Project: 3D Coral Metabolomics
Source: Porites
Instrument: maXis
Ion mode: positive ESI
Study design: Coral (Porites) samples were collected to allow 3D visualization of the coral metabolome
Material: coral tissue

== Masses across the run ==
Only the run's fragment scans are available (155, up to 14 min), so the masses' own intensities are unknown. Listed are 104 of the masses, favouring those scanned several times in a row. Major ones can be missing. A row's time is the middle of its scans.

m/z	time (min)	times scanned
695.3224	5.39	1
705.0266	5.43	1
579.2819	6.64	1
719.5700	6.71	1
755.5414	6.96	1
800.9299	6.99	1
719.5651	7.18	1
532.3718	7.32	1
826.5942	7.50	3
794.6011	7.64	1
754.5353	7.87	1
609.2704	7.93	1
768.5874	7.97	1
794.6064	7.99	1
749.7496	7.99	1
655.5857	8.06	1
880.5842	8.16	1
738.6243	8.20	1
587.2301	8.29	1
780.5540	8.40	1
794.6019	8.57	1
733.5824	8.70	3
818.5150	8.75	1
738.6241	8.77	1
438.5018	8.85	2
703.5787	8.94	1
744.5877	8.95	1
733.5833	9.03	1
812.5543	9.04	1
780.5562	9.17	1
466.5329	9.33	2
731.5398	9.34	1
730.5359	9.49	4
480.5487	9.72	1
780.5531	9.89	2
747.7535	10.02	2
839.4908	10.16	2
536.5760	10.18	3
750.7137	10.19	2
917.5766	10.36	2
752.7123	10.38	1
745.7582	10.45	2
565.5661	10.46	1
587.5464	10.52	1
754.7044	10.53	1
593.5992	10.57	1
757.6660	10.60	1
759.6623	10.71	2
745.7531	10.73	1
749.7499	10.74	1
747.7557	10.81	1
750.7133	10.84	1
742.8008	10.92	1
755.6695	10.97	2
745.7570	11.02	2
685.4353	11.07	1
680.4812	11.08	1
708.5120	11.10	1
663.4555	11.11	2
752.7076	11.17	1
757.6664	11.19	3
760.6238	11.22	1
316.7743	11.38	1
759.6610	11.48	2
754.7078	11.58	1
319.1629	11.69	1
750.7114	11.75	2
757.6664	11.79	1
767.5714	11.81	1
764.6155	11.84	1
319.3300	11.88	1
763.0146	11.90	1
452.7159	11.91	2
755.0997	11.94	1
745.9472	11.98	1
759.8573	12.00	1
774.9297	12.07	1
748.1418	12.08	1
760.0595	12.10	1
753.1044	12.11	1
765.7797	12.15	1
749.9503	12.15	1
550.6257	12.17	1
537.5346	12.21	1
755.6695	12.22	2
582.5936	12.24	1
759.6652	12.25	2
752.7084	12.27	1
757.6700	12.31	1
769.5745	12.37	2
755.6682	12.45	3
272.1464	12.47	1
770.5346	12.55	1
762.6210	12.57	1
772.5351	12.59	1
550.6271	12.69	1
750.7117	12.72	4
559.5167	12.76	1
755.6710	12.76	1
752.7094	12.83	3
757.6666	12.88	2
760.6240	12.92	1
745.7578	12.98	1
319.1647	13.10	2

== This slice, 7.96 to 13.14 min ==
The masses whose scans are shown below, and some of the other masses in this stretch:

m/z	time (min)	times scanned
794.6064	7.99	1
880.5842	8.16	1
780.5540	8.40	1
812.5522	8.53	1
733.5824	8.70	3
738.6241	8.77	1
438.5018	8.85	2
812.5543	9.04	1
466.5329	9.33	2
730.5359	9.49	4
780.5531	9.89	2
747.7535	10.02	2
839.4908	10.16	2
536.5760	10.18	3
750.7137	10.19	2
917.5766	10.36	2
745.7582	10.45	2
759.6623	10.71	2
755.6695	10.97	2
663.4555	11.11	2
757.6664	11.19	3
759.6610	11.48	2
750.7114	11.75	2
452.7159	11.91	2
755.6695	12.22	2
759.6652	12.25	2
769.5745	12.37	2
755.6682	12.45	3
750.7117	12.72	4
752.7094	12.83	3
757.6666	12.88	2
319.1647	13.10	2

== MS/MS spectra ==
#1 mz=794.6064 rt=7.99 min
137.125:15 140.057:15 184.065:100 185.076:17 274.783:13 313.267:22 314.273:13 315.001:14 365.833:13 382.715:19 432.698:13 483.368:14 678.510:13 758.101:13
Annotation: Ion formula probably C46H85NO7P+.

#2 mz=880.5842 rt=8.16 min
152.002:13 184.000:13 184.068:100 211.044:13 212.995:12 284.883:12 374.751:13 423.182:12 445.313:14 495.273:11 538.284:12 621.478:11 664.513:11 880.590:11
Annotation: Ion formula probably C52H83NO8P+.

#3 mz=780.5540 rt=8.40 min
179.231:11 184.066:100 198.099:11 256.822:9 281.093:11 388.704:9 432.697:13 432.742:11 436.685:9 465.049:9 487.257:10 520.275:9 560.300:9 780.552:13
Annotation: Likely formula C44H79NO8P ([M]+, ion C44H79NO8P+). Estimated probability 0.71. Class: Glycerophospholipids.
Candidates for C44H78NO8P [M+H]+, with the chance of each:
- CCCCCC=CCC=CCC=CCC=CCCCCCCCC(=O)OCC(O)COP(=O)(O)OCCNC(=O)CCCCCCCC=CCCCCC 11%
- something else 89%
Peak formulas, by exact mass:
- 281.093 C14H18O4P+
- 780.552 C44H79NO8P+ (precursor)

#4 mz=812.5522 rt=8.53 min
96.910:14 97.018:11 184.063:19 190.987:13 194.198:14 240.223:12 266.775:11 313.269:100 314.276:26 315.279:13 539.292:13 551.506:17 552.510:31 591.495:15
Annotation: Ion formula probably C41H82NO12S+. Some main peaks are unassigned, so the spectrum may be mixed.

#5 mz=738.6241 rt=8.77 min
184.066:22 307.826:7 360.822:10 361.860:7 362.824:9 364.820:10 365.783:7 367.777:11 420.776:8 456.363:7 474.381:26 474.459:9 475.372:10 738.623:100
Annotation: Ion formula probably C44H84NO7+.

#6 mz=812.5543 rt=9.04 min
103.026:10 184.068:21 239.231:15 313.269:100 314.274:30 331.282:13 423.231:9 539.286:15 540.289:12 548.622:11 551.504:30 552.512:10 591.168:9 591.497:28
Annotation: Composition C41H82NO12S+; not identified further. Some main peaks are unassigned, so the spectrum may be mixed.

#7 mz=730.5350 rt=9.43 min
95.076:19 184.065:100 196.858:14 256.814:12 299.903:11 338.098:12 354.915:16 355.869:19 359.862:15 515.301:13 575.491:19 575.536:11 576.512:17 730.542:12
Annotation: Ion formula probably C40H77NO8P+. A better scan would help confirm this. Estimated probability 0.68.
Peak formulas, by exact mass:
- 576.512 C33H71NO4P+
- 730.542 C40H77NO8P+ (precursor)

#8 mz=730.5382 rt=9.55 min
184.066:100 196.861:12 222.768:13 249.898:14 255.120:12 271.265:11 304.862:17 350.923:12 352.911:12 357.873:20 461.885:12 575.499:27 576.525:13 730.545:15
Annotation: Ion formula probably C40H77NO8P+. Estimated probability 0.65. Class: Glycerophospholipids.
Candidates for C40H76NO8P [M+H]+, with the chance of each:
- PE-NMe(20:1(11Z)/14:1(9Z)), CCCCC=CCCCCCCCC(=O)OC(COC(=O)CCCCCCCCCC=CCCCCCCCC)COP(=O)(O)OCCNC 4%
- PE-NMe(18:1(9Z)/16:1(9Z)), CCCCCCC=CCCCCCCCC(=O)OC(COC(=O)CCCCCCCC=CCCCCCCCC)COP(=O)(O)OCCNC 4%
- PE-NMe(18:1(11Z)/16:1(9Z)), CCCCCCC=CCCCCCCCCCC(=O)OCC(COP(=O)(O)OCCNC)OC(=O)CCCCCCCC=CCCCCCC 3%
- PE-NMe(16:1(9Z)/18:1(11Z)), CCCCCCC=CCCCCCCCCCC(=O)OC(COC(=O)CCCCCCCC=CCCCCCC)COP(=O)(O)OCCNC 3%
- PE-NMe(14:1(9Z)/20:1(11Z)), CCCCC=CCCCCCCCC(=O)OCC(COP(=O)(O)OCCNC)OC(=O)CCCCCCCCCC=CCCCCCCCC 3%
- something else 83%
Peak formulas, by exact mass:
- 271.265 C17H35O2+
- 730.545 C40H77NO8P+ (precursor)

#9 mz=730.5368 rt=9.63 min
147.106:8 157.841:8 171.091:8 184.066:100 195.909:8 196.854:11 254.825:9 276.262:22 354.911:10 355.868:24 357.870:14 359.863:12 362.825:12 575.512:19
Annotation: Ion formula probably C40H77NO8P+.

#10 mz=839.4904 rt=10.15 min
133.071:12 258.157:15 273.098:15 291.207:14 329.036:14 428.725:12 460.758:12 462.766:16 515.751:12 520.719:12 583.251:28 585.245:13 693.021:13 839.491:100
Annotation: Ion formula probably C46H72NaO12+.

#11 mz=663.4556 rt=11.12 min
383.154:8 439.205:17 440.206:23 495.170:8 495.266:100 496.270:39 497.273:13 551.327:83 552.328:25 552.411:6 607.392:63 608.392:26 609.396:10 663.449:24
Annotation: Likely Tris(2,4-di-tert-butylphenyl)phosphate, CC(C)(C)c1ccc(OP(=O)(Oc2ccc(C(C)(C)C)cc2C(C)(C)C)Oc2ccc(C(C)(C)C)cc2C(C)(C)C)c(C(C)(C)C)c1 (C42H63O4P, [M+H]+). Estimated probability 0.80. Class: Organic phosphoric acids and derivatives.
Candidates for C42H63O4P [M+H]+, with the chance of each:
- Tris(2,4-di-tert-butylphenyl)phosphate, CC(C)(C)c1ccc(OP(=O)(Oc2ccc(C(C)(C)C)cc2C(C)(C)C)Oc2ccc(C(C)(C)C)cc2C(C)(C)C)c(C(C)(C)C)c1 80%
- something else 20%
Peak formulas, by exact mass:
- 439.205 C26H32O4P+
- 495.266 C30H40O4P+
- 551.327 C34H48O4P+
- 607.392 C38H56O4P+
- 663.449 C42H64O4P+ (precursor)

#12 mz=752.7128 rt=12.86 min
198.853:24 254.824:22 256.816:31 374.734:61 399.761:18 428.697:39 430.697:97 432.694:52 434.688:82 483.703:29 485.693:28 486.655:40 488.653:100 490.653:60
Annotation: Ion formula probably C47H94NO5+. Some main peaks are unassigned, so the spectrum may be mixed.

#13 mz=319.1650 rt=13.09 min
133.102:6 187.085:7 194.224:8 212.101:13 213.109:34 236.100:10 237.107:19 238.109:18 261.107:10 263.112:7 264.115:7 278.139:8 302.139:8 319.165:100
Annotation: Ion formula probably C18H19N6+.

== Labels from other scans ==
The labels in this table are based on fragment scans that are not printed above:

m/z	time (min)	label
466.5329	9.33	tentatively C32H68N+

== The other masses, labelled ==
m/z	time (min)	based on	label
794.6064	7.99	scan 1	tentatively C46H85NO7P+
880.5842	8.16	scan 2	tentatively C52H83NO8P+
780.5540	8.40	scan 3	probably C44H79NO8P [M]+
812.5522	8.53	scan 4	tentatively C41H82NO12S+ (the spectrum may be mixed)
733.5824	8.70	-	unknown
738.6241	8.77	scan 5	tentatively C44H84NO7+
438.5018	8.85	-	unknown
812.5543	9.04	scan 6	probably C41H82NO12S+ (the spectrum may be mixed)
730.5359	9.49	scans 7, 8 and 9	tentatively C40H77NO8P+
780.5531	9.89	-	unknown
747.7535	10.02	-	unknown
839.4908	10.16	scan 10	tentatively C46H72NaO12+
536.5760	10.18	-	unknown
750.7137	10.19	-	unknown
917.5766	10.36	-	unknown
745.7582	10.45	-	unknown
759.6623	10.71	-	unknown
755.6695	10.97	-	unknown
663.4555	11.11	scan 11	likely Tris(2,4-di-tert-butylphenyl)phosphate, C42H63O4P [M+H]+, usually a lab contaminant
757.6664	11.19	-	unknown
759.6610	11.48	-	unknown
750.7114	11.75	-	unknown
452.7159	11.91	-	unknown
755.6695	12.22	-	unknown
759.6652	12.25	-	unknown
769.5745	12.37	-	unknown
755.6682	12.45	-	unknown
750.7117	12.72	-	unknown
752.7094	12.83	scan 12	tentatively C47H94NO5+ (the spectrum may be mixed)
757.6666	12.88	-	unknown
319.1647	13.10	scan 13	tentatively C18H19N6+